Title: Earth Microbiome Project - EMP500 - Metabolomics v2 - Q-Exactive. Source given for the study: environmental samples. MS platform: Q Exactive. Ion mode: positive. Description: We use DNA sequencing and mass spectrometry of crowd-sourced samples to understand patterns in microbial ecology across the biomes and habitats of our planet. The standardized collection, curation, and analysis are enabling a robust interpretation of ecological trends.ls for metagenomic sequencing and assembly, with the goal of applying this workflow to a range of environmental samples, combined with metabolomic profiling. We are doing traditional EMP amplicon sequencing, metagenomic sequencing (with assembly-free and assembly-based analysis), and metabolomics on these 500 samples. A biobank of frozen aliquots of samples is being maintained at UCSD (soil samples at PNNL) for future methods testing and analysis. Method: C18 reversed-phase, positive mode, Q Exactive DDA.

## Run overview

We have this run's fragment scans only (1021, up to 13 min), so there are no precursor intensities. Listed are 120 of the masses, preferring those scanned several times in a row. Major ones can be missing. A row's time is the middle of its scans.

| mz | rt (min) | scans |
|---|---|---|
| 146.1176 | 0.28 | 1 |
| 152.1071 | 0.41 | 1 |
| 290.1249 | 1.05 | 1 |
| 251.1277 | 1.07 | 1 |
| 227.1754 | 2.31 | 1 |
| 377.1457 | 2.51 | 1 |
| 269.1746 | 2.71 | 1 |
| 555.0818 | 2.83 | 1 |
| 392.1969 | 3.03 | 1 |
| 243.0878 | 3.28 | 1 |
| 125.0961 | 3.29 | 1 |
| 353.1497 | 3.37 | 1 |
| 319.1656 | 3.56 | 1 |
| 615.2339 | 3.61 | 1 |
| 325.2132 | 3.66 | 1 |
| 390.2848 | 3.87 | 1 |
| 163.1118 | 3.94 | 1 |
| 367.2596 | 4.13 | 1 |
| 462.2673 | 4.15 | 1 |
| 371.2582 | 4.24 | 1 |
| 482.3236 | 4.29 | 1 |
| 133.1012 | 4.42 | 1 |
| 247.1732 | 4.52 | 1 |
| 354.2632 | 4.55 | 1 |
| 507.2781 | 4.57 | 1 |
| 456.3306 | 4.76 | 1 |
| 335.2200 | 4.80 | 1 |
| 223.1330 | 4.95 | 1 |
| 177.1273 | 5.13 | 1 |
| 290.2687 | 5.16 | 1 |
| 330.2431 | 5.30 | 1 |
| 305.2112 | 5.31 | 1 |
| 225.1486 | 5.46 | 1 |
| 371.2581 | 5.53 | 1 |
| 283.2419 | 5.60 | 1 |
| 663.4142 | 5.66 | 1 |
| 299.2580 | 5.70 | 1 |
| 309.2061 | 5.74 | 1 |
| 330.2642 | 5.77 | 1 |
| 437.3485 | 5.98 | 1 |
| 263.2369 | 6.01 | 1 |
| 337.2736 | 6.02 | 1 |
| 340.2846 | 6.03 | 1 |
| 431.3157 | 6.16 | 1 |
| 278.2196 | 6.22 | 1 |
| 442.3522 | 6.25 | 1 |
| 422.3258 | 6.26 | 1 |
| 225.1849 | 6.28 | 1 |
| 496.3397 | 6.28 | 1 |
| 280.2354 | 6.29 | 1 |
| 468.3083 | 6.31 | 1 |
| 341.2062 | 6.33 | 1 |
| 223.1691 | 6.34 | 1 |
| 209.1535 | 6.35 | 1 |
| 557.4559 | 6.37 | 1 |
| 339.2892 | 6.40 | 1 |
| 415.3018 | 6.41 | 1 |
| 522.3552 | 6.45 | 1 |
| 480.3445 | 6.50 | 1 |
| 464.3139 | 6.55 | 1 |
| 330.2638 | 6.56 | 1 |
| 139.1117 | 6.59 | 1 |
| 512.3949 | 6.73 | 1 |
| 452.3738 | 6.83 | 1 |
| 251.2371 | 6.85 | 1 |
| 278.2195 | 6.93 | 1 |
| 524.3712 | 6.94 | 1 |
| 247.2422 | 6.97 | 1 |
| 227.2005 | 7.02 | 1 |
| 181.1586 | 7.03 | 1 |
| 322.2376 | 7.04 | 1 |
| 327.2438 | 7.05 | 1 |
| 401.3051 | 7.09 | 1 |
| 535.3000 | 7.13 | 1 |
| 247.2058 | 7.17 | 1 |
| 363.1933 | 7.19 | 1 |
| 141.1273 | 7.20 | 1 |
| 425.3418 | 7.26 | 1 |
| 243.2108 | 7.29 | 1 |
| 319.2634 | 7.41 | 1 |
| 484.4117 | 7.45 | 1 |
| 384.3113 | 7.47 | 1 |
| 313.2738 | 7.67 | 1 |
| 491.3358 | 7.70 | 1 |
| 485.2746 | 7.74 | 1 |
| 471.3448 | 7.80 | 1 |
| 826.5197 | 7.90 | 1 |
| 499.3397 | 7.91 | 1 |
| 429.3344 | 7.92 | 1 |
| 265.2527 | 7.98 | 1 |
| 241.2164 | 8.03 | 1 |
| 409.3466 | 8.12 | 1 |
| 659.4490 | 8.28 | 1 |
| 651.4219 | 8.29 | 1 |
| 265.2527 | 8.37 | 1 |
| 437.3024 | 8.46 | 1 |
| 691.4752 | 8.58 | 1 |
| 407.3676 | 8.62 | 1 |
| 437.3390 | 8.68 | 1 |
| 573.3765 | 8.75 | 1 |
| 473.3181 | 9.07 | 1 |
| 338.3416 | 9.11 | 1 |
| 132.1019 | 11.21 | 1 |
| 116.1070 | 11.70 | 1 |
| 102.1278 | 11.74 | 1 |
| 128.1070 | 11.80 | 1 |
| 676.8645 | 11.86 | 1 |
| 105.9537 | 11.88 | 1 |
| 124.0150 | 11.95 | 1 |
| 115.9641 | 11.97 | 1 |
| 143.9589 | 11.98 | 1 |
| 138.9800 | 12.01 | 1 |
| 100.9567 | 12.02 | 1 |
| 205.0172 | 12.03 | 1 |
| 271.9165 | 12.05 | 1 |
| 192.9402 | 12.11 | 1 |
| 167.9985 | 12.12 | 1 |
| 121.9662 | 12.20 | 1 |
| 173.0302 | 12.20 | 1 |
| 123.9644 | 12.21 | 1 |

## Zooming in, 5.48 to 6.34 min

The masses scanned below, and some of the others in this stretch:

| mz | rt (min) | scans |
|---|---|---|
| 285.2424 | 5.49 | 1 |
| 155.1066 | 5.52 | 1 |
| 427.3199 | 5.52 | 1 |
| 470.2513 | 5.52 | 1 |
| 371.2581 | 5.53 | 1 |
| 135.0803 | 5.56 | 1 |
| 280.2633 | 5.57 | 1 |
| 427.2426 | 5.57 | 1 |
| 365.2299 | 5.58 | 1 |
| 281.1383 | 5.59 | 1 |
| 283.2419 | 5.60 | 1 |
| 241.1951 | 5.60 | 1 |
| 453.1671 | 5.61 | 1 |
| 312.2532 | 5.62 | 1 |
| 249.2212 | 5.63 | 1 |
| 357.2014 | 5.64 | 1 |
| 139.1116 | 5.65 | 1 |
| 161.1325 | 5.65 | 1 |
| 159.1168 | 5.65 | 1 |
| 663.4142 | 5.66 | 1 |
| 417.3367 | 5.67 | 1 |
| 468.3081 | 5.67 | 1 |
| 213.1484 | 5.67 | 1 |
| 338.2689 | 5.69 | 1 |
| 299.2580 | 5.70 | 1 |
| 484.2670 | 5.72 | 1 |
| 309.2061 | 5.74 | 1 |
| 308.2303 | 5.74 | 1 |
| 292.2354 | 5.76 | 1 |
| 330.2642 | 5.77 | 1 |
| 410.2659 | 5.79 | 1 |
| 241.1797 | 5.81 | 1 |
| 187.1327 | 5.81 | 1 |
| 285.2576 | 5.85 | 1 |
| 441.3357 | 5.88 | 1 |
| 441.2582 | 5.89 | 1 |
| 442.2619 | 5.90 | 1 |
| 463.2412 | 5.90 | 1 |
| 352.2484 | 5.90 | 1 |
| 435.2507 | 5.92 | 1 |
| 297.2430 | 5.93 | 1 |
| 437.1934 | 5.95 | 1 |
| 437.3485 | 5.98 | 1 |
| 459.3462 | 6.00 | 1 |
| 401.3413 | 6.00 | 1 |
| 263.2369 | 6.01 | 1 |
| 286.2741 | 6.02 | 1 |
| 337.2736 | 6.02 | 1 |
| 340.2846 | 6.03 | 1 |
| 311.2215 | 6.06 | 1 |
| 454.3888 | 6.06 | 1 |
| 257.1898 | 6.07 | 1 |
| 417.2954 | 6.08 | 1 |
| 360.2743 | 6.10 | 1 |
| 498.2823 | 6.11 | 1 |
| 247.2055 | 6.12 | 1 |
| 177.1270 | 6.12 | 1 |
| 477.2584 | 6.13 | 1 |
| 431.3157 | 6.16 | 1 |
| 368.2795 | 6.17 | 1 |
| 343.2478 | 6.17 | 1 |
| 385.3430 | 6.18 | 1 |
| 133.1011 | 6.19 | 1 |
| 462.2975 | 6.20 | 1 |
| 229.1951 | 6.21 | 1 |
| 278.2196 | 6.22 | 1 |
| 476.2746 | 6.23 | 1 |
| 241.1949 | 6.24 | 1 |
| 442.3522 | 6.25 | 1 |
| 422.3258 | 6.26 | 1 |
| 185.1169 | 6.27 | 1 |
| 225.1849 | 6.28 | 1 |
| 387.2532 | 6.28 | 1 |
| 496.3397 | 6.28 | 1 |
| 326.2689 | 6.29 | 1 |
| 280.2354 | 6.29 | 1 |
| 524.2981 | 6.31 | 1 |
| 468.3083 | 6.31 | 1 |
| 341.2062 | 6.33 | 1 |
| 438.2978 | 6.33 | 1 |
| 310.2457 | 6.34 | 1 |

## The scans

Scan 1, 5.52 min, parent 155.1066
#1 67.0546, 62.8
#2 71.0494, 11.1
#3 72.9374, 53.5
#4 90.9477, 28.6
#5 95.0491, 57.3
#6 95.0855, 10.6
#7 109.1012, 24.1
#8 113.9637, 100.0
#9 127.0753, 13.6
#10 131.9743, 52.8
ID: Ion C9H15O2+, likely [M+H]+ of C9H14O2; structure open. Some main peaks are unassigned, so the spectrum may be mixed.

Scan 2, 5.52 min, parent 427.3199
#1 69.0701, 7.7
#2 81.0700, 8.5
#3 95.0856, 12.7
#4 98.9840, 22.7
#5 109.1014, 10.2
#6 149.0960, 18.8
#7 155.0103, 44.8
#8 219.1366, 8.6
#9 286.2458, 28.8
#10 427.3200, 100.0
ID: The ion is C28H43O3+. A better scan would help confirm this.

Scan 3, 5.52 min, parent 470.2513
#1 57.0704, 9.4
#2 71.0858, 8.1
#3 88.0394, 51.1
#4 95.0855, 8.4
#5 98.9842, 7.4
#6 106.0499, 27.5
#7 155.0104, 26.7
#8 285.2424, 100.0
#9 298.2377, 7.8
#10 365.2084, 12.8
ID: A weak lead: LPS 14:0, C20H40NO9P, [M+H]+.
Peaks:
  365.2084 C17H34O6P+
  298.2377 C17H32NO3+
  285.2424 C17H33O3+
  155.0104 C3H8O5P+
  106.0499 C3H8NO3+
  98.9842 H4O4P+
  95.0855 C7H11+
  88.0394 C3H6NO2+
  71.0858 C5H11+
  57.0704 C4H9+

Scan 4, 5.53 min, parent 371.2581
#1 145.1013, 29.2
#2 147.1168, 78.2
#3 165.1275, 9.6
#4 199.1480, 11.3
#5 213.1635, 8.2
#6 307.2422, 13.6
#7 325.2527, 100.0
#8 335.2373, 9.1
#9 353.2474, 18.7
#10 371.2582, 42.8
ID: The ion is C24H35O3+. Likely class: Steroids and steroid derivatives.
Peaks:
  371.2582 precursor
  353.2474 C24H33O2+ (H2O lost)
  335.2373 C24H31O+ (2 H2O lost)
  325.2527 C23H33O+ (CH2O2 lost)
  307.2422 C23H31+ (CH2O2 + H2O lost)
  213.1635 C16H21+
  199.1480 C15H19+
  165.1275 C11H17O+
  147.1168 C11H15+
  145.1013 C11H13+

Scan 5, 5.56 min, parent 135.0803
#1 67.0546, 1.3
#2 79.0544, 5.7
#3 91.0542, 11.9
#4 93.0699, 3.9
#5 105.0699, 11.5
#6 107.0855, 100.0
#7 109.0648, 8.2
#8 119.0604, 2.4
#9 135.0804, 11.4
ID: The ion is C9H11O+. Likely class: Benzene and substituted derivatives.
Peaks:
  135.0804 precursor
  109.0648 C7H9O+ (C2H2 lost)
  107.0855 C8H11+ (CO lost)
  105.0699 C8H9+ (CH2O lost)
  91.0542 C7H7+ (C2H4O lost)
  79.0544 C6H7+ (C3H4O lost)

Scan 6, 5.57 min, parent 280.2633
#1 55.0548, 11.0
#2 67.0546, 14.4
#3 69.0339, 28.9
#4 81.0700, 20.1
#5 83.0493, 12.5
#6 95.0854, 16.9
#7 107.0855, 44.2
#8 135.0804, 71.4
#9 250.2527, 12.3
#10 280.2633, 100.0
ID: The ion is C18H34NO+.
Peaks:
  280.2633 precursor
  250.2527 C17H32N+ (CH2O lost)
  135.0804 C9H11O+
  107.0855 C8H11+
  95.0854 C7H11+
  83.0493 C5H7O+
  81.0700 C6H9+
  69.0339 C4H5O+
  67.0546 C5H7+
  55.0548 C4H7+

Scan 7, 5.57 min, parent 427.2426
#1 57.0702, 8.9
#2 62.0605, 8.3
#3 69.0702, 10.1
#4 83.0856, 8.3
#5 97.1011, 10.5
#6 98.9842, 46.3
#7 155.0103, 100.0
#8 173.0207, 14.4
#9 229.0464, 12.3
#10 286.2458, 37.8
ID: By mass alone: 97.1011 C7H13+, 83.0856 C6H11+, 69.0702 C5H9+, 62.0605 C2H8NO+, 57.0702 C4H9+.

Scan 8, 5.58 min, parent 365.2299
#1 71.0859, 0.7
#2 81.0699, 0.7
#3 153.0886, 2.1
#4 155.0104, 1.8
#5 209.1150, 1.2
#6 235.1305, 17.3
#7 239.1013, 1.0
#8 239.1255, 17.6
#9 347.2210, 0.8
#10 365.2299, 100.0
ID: Ion C19H34NaO5+, likely [M+Na]+ of C19H34O5; structure open.
Peaks:
  365.2299 precursor
  239.1255 C11H20NaO4+
  235.1305 C12H20NaO3+
  209.1150 C10H18NaO3+
  153.0886 C7H14NaO2+
  81.0699 C6H9+
  71.0859 C5H11+

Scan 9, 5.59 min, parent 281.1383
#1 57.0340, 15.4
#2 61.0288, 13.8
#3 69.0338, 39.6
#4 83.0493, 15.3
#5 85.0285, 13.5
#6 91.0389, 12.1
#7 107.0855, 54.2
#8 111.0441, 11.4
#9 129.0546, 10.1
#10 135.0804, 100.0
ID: The ion is C15H21O5+.
Chance of each structure for C15H22O6 [M+H-H2O]+:
  Cc1ccc(C2OC(CO)C(O)C(C(O)CO)O2)cc1C 0.27
  Cc1ccc(C2OCC(O)C(C(O)C(O)CO)O2)cc1C 0.09
  Cc1ccc(C2OCC(O)C(C(O)C(O)CO)O2)c(C)c1 0.07
  other 0.57
Peaks:
  135.0804 C9H11O+
  129.0546 C6H9O3+
  111.0441 C6H7O2+
  107.0855 C8H11+
  91.0389 C3H7O3+
  85.0285 C4H5O2+
  83.0493 C5H7O+
  69.0338 C4H5O+
  61.0288 C2H5O2+
  57.0340 C3H5O+

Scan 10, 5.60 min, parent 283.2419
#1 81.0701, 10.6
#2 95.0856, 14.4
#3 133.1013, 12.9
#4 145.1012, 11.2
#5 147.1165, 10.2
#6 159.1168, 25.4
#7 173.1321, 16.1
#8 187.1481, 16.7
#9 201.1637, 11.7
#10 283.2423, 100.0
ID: By mass alone: 173.1321 C13H17+, 159.1168 C12H15+, 147.1165 C11H15+, 145.1012 C11H13+, 133.1013 C10H13+, 95.0856 C7H11+, 81.0701 C6H9+.

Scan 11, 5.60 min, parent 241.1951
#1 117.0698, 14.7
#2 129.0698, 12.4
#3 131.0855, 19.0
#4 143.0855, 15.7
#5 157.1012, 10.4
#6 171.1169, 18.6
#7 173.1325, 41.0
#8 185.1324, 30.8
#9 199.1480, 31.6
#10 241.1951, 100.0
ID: The ion is C18H25+.
Peaks:
  241.1951 precursor
  199.1480 C15H19+ (C3H6 lost)
  185.1324 C14H17+ (C4H8 lost)
  173.1325 C13H17+ (C5H8 lost)
  171.1169 C13H15+ (C5H10 lost)
  157.1012 C12H13+ (C6H12 lost)
  143.0855 C11H11+ (C7H14 lost)
  131.0855 C10H11+
  129.0698 C10H9+
  117.0698 C9H9+

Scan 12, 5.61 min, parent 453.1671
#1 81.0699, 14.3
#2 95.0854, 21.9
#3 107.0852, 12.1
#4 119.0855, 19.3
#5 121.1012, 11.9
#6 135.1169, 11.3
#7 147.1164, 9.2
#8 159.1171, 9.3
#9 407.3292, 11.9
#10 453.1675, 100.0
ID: Tentative composition C24H30KO6+.
Peaks:
  453.1675 precursor
  159.1171 C12H15+
  147.1164 C11H15+
  135.1169 C10H15+
  119.0855 C9H11+
  107.0852 C8H11+
  95.0854 C7H11+
  81.0699 C6H9+

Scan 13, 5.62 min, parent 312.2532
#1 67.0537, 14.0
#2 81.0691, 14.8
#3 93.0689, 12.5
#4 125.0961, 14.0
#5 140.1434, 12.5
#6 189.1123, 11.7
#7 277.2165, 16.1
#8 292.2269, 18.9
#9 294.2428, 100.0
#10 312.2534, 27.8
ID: Ion C18H34NO3+, likely [M+H]+ of C18H33NO3; structure open.
Peaks:
  312.2534 precursor
  294.2428 C18H32NO2+ (H2O lost)
  277.2165 C18H29O2+ (H2O + NH3 lost)
  140.1434 C9H18N+
  125.0961 C8H13O+
  93.0689 C7H9+
  81.0691 C6H9+
  67.0537 C5H7+

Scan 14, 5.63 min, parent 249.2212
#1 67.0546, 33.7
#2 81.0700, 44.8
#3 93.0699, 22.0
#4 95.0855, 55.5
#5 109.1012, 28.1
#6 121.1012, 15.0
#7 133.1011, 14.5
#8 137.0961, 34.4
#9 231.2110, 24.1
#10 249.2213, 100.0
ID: The ion is C17H29O+.
Peaks:
  249.2213 precursor
  231.2110 C17H27+ (H2O lost)
  137.0961 C9H13O+
  133.1011 C10H13+
  109.1012 C8H13+
  95.0855 C7H11+
  93.0699 C7H9+
  81.0700 C6H9+
  67.0546 C5H7+

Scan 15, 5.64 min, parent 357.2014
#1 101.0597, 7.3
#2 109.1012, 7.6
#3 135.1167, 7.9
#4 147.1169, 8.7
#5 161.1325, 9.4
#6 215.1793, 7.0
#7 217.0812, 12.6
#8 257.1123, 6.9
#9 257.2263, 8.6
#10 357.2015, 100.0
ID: Ranked ion formulas (unconfirmed): C19H34O2PS+, score 0.61. If right, neutral C19H33O2PS, [M+H]+. By mass alone: 161.1325 C12H17+, 147.1169 C11H15+, 135.1167 C10H15+, 109.1012 C8H13+, 101.0597 C5H9O2+.

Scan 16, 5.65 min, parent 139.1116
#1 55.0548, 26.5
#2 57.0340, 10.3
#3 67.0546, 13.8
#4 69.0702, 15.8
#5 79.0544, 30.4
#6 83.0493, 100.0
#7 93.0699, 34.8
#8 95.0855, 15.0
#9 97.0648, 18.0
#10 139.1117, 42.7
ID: The ion is C9H15O+.
Peaks:
  139.1117 precursor
  97.0648 C6H9O+ (C3H6 lost)
  95.0855 C7H11+ (C2H4O lost)
  93.0699 C7H9+ (C2H6O lost)
  83.0493 C5H7O+ (C4H8 lost)
  79.0544 C6H7+ (C3H8O lost)
  69.0702 C5H9+ (C4H6O lost)
  67.0546 C5H7+ (C4H8O lost)
  57.0340 C3H5O+ (C6H10 lost)
  55.0548 C4H7+ (C5H8O lost)

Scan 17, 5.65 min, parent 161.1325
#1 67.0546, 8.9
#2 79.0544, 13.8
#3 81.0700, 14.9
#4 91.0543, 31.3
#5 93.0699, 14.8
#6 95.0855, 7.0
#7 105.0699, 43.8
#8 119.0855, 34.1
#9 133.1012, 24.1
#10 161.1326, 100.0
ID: The ion is C12H17+.
Peaks:
  161.1326 precursor
  133.1012 C10H13+ (C2H4 lost)
  119.0855 C9H11+ (C3H6 lost)
  105.0699 C8H9+ (C4H8 lost)
  95.0855 C7H11+ (C5H6 lost)
  93.0699 C7H9+ (C5H8 lost)
  91.0543 C7H7+ (C5H10 lost)
  81.0700 C6H9+ (C6H8 lost)
  79.0544 C6H7+ (C6H10 lost)
  67.0546 C5H7+ (C7H10 lost)

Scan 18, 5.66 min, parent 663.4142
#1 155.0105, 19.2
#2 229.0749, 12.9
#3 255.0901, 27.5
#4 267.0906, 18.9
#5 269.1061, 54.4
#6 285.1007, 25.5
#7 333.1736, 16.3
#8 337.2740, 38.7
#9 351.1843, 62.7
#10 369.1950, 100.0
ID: Unknown.

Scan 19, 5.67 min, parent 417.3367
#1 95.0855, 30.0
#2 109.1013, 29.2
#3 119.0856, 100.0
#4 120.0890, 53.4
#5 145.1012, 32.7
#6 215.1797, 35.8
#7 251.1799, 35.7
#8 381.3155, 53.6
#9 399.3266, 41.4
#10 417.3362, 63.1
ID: Ion C27H45O3+, likely [M+H-2H2O]+ of C27H48O5; structure open.
Chance of each structure for C27H48O5 [M+H-2H2O]+:
  CC(CO)CC(O)CC(C)C1CCC2C3C(O)CC4CC(O)CCC4(C)C3CC(O)C12C 0.06
  Latimerol, CC(CCCC(CO)CO)C1CCC2C3C(O)CC4CC(O)CCC4(C)C3CC(O)C12C 0.05
  5beta-Bufol, CC(CCCC(C)(O)CO)C1CCC2C3C(O)CC4CC(O)CCC4(C)C3CC(O)C12C 0.04
  other 0.85
Peaks:
  417.3362 precursor
  399.3266 C27H43O2+ (H2O lost)
  381.3155 C27H41O+ (2 H2O lost)
  215.1797 C16H23+
  145.1012 C11H13+
  119.0856 C9H11+
  109.1013 C8H13+
  95.0855 C7H11+

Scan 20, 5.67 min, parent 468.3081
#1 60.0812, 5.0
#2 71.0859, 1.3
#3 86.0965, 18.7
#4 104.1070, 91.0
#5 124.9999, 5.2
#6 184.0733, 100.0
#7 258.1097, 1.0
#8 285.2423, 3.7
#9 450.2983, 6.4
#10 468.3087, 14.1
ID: Level 3: LPC 14:0 | C22H46NO7P | [M+H]+. Branching and the place of the chain on the backbone are not determined.
Peaks:
  468.3087 precursor
  450.2983 C22H45NO6P+ (H2O lost)
  184.0733 C5H15NO4P+
  124.9999 C2H6O4P+
  104.1070 C5H14NO+
  86.0965 C5H12N+
  60.0812 C3H10N+

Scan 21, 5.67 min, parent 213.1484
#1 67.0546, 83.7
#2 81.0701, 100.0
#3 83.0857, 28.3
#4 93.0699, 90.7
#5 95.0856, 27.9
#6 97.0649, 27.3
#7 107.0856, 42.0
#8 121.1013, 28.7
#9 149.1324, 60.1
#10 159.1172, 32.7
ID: The ion is C12H21O3+.
Peaks:
  159.1172 C12H15+ (3 H2O lost)
  149.1324 C11H17+ (CH2O2 + H2O lost)
  107.0856 C8H11+
  97.0649 C6H9O+
  95.0856 C7H11+
  93.0699 C7H9+
  83.0857 C6H11+
  81.0701 C6H9+
  67.0546 C5H7+

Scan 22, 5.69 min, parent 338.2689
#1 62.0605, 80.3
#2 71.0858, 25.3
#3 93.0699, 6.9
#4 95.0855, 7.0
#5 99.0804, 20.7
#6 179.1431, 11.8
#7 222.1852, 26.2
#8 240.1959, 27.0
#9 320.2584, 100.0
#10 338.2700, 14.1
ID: Probably NAE 18:3;O, C20H35NO3, as [M+H]+.
Peaks:
  338.2700 precursor
  320.2584 C20H34NO2+ (H2O lost)
  240.1959 C14H26NO2+ (C6H10O lost)
  222.1852 C14H24NO+
  179.1431 C12H19O+
  99.0804 C6H11O+
  95.0855 C7H11+
  93.0699 C7H9+
  71.0858 C5H11+
  62.0605 C2H8NO+

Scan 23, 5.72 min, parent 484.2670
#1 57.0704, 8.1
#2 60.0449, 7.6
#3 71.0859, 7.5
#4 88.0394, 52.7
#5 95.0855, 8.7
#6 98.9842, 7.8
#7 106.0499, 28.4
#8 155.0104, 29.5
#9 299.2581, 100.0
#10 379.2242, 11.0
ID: A weak lead: LPS 15:0, C21H42NO9P, [M+H]+.
Peaks:
  379.2242 C18H36O6P+
  299.2581 C18H35O3+
  155.0104 C3H8O5P+
  106.0499 C3H8NO3+
  98.9842 H4O4P+
  95.0855 C7H11+
  88.0394 C3H6NO2+
  71.0859 C5H11+
  60.0449 C2H6NO+
  57.0704 C4H9+

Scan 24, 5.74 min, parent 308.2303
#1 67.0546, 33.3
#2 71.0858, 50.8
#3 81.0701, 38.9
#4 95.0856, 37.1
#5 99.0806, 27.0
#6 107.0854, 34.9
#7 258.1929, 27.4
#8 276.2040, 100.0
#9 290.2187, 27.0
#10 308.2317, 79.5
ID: The ion is C19H31O3+. What was isolated is the M+1 isotope of that ion.

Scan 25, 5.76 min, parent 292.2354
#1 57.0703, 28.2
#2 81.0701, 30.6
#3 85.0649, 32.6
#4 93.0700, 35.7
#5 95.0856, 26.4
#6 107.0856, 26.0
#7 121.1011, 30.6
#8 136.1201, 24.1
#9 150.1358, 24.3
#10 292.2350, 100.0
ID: The ion is C19H31O2+. Likely class: Fatty Acyls. What was isolated is the M+1 isotope of that ion.

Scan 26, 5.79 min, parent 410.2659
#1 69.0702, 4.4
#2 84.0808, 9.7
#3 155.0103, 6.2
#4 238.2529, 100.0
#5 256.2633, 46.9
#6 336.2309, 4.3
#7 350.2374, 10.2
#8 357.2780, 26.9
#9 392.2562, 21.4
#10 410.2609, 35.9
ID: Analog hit: LPE O-16:1 | [M+H]+ | delta -28.0313 | -C2H4. 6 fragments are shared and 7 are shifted. That gives C19H40NO6P ([M+H]+). Reads as C2H4 fewer (chain two carbons shorter). The scaffold is a hypothesis.
Peaks:
  392.2562 C19H39NO5P+ (H2O lost)
  336.2309 C16H35NO4P+ (C3H6O2 lost)
  256.2633 C16H34NO+
  238.2529 C16H32N+
  155.0103 C3H8O5P+
  84.0808 C5H10N+
  69.0702 C5H9+

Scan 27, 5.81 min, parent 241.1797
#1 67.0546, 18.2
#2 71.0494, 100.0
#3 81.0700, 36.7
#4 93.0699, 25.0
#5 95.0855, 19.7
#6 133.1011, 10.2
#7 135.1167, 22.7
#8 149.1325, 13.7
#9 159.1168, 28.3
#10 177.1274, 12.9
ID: Ion C14H25O3+, likely [M+H]+ of C14H24O3; structure open.
Chance of each structure for C14H24O3 [M+H]+:
  methyl 12-methoxydodeca-9,11-dienoate, COC=CC=CCCCCCCCC(=O)OC 0.21
  other 0.79
Peaks:
  177.1274 C12H17O+
  159.1168 C12H15+
  149.1325 C11H17+ (C3H8O3 lost)
  135.1167 C10H15+
  95.0855 C7H11+
  93.0699 C7H9+
  81.0700 C6H9+
  71.0494 C4H7O+
  67.0546 C5H7+

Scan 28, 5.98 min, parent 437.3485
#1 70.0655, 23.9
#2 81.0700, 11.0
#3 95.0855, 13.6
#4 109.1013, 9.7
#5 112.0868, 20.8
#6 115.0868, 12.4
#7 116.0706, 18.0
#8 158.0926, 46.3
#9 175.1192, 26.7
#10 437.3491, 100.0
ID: Ion C24H45N4O3+, likely [M+H]+ of C24H44N4O3; structure open. Likely class: Carboxylic acids and derivatives.
Peaks:
  437.3491 precursor
  175.1192 C6H15N4O2+
  158.0926 C6H12N3O2+
  116.0706 C5H10NO2+
  115.0868 C5H11N2O+
  112.0868 C5H10N3+
  109.1013 C8H13+
  95.0855 C7H11+
  81.0700 C6H9+
  70.0655 C4H8N+

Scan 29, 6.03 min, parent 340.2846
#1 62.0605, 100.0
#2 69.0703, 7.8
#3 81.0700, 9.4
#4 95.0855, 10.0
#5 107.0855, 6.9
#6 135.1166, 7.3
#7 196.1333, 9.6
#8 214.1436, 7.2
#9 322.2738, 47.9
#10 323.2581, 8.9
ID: The ion is C20H38NO3+. Likely class: Organonitrogen compounds.
Peaks:
  323.2581 C20H35O3+ (NH3 lost)
  322.2738 C20H36NO2+ (H2O lost)
  214.1436 C11H20NO3+
  196.1333 C11H18NO2+
  135.1166 C10H15+
  107.0855 C8H11+
  95.0855 C7H11+
  81.0700 C6H9+
  69.0703 C5H9+
  62.0605 C2H8NO+

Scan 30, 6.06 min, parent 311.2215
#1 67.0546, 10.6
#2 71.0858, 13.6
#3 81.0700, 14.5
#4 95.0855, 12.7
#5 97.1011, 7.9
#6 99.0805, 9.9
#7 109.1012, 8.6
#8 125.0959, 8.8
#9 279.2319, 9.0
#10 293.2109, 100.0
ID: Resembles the [M+H-H2O]+ spectrum of FA 18:1;O2 (m/z 297.2424); the precursor differs by +O -H2. (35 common, 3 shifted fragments) Ion formula C18H31O4+. Reads as CH2 oxidized to a carbonyl. The scaffold is a hypothesis.
Peaks:
  293.2109 C18H29O3+ (H2O lost)
  109.1012 C8H13+
  99.0805 C6H11O+
  97.1011 C7H13+
  95.0855 C7H11+
  81.0700 C6H9+
  71.0858 C5H11+
  67.0546 C5H7+

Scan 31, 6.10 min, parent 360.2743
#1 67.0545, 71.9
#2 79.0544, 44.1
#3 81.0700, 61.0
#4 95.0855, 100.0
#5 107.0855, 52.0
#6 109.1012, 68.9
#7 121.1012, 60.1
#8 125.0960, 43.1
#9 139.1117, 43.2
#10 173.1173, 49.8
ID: A weak lead: FA 18:2;O3 methyl ester, C19H34O5, [M+NH4]+.
Peaks:
  173.1173 C9H17O3+
  139.1117 C9H15O+
  125.0960 C8H13O+
  109.1012 C8H13+
  107.0855 C8H11+
  95.0855 C7H11+
  81.0700 C6H9+
  79.0544 C6H7+
  67.0545 C5H7+

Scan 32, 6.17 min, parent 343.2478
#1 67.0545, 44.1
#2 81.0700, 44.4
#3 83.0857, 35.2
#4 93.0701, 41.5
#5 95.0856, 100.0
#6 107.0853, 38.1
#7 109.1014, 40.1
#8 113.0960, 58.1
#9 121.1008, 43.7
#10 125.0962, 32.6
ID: Appears at about the same time as scan 31, and the two masses fit one molecule, C19H34O5, as [M+NH4]+ there and [M+H]+ here. The ion is then C19H35O5+.
Peaks:
  125.0962 C8H13O+
  113.0960 C7H13O+
  109.1014 C8H13+
  107.0853 C8H11+
  95.0856 C7H11+
  93.0701 C7H9+
  83.0857 C6H11+
  81.0700 C6H9+
  67.0545 C5H7+

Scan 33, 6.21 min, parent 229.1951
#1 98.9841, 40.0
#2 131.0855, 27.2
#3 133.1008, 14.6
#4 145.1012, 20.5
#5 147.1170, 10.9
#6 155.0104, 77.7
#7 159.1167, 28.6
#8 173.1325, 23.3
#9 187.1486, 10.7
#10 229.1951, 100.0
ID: The ion is C17H25+.
Peaks:
  229.1951 precursor
  187.1486 C14H19+ (C3H6 lost)
  173.1325 C13H17+ (C4H8 lost)
  159.1167 C12H15+ (C5H10 lost)
  147.1170 C11H15+ (C6H10 lost)
  145.1012 C11H13+ (C6H12 lost)
  133.1008 C10H13+ (C7H12 lost)
  131.0855 C10H11+ (C7H14 lost)

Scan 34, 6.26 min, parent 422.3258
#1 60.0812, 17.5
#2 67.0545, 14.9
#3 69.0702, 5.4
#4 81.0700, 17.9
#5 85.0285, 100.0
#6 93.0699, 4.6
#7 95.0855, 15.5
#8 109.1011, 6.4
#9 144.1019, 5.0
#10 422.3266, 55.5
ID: The ion is C25H44NO4+. Likely class: Fatty Acyls.
Peaks:
  422.3266 precursor
  144.1019 C7H14NO2+
  109.1011 C8H13+
  95.0855 C7H11+
  93.0699 C7H9+
  85.0285 C4H5O2+
  81.0700 C6H9+
  69.0702 C5H9+
  67.0545 C5H7+
  60.0812 C3H10N+

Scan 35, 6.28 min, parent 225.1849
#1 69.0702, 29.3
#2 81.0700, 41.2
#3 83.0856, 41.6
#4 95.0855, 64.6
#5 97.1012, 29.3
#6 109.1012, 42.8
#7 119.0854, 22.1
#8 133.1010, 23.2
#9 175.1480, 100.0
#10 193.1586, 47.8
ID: The ion is C14H25O2+. Likely class: Fatty Acyls.
Peaks:
  193.1586 C13H21O+ (CH4O lost)
  175.1480 C13H19+
  119.0854 C9H11+
  109.1012 C8H13+
  97.1012 C7H13+
  95.0855 C7H11+
  83.0856 C6H11+
  81.0700 C6H9+
  69.0702 C5H9+

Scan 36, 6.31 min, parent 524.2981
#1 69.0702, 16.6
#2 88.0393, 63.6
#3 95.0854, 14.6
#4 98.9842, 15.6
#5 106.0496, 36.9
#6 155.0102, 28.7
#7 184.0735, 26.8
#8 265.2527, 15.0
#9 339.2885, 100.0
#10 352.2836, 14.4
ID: Probably LPS 18:1, C24H46NO9P, as [M+H]+.
Peaks:
  352.2836 C21H38NO3+
  339.2885 C21H39O3+
  265.2527 C18H33O+
  184.0735 C5H15NO4P+
  155.0102 C3H8O5P+
  106.0496 C3H8NO3+
  98.9842 H4O4P+
  95.0854 C7H11+
  88.0393 C3H6NO2+
  69.0702 C5H9+

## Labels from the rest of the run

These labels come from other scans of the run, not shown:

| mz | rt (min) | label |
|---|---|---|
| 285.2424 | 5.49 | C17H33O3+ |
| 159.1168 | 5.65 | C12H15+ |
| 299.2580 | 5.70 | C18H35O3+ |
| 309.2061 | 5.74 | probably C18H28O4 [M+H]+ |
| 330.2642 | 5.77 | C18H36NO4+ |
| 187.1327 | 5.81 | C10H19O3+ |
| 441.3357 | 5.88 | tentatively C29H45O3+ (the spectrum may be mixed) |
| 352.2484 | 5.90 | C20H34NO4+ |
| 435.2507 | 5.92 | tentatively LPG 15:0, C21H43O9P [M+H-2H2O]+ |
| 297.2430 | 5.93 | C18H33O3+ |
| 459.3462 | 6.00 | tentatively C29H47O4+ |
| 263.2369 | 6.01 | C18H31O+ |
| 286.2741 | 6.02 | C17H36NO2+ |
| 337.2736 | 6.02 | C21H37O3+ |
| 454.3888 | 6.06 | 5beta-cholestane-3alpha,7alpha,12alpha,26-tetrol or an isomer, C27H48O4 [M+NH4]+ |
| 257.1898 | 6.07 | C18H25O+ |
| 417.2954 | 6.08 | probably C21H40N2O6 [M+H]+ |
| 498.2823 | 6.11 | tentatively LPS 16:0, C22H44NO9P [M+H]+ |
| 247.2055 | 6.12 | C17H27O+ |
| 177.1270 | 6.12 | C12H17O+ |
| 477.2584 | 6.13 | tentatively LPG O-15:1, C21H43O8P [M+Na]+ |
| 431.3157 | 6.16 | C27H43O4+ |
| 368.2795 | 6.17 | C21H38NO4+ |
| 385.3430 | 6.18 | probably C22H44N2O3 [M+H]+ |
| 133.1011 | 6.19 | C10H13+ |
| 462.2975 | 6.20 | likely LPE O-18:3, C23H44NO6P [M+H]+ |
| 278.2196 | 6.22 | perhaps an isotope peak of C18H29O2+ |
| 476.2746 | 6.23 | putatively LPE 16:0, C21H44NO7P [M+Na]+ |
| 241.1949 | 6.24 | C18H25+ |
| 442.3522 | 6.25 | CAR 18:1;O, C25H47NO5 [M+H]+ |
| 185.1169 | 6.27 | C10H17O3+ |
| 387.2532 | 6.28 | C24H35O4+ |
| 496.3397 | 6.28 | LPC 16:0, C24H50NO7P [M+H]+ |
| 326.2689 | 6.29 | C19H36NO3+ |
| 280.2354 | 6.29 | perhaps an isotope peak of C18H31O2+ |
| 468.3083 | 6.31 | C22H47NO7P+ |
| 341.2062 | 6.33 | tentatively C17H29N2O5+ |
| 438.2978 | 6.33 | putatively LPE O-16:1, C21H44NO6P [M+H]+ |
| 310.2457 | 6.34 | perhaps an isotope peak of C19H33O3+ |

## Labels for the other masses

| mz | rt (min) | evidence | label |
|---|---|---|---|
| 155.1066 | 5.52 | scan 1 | probably C9H14O2 [M+H]+ (the spectrum may be mixed) |
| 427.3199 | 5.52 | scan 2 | probably C28H43O3+ |
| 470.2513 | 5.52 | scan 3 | tentatively LPS 14:0, C20H40NO9P [M+H]+ |
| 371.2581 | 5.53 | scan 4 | C24H35O3+ |
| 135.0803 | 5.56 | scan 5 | C9H11O+ |
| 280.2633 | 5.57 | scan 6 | C18H34NO+ |
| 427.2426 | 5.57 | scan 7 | unlabelled |
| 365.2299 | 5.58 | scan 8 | probably C19H34O5 [M+Na]+ |
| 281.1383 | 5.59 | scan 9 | C15H21O5+ |
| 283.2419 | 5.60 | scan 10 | unlabelled |
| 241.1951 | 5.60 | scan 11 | C18H25+ |
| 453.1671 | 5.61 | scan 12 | tentatively C24H30KO6+ |
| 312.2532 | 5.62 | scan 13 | probably C18H33NO3 [M+H]+ |
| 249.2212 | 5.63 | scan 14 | C17H29O+ |
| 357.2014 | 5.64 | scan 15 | unlabelled |
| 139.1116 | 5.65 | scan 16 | C9H15O+ |
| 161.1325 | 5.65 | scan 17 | C12H17+ |
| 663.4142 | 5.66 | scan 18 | unlabelled |
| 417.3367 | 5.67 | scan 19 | probably C27H48O5 [M+H-2H2O]+ |
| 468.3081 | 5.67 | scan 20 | LPC 14:0, C22H46NO7P [M+H]+ |
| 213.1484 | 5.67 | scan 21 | C12H21O3+ |
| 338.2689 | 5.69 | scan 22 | likely NAE 18:3;O, C20H35NO3 [M+H]+ |
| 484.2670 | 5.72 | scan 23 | tentatively LPS 15:0, C21H42NO9P [M+H]+ |
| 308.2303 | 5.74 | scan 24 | perhaps an isotope peak of C19H31O3+ |
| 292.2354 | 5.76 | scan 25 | perhaps an isotope peak of C19H31O2+ |
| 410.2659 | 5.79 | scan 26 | probably C19H40NO6P [M+H]+ |
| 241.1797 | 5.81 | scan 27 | probably C14H24O3 [M+H]+ |
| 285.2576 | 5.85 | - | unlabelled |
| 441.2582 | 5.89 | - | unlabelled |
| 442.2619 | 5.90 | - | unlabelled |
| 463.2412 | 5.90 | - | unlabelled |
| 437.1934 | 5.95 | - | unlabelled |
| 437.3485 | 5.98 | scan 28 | probably C24H44N4O3 [M+H]+ |
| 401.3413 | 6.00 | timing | probably [M+H-2H2O]+ of the molecule that gives 454.3888 (C27H48O4) |
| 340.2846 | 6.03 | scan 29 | C20H38NO3+ |
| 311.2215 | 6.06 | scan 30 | C18H31O4+ |
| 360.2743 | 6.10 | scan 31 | tentatively FA 18:2;O3 methyl ester, C19H34O5 [M+NH4]+ |
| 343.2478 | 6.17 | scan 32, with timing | probably [M+H]+ of the molecule that gives 360.2743 (tentatively FA 18:2;O3 methyl ester) |
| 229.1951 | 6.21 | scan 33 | C17H25+ |
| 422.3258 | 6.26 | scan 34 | C25H44NO4+ |
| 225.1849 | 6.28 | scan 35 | C14H25O2+ |
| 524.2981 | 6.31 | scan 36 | likely LPS 18:1, C24H46NO9P [M+H]+ |

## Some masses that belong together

- At 6.06 min, 2 masses probably come from one molecule, 5beta-cholestane-3alpha,7alpha,12alpha,26-tetrol or an isomer (C27H48O4): 454.3888 [M+NH4]+ and 401.3413 [M+H-2H2O]+.
- At 6.10 min, 2 masses probably come from one molecule, tentatively FA 18:2;O3 methyl ester (C19H34O5): 360.2743 [M+NH4]+ and 343.2478 [M+H]+.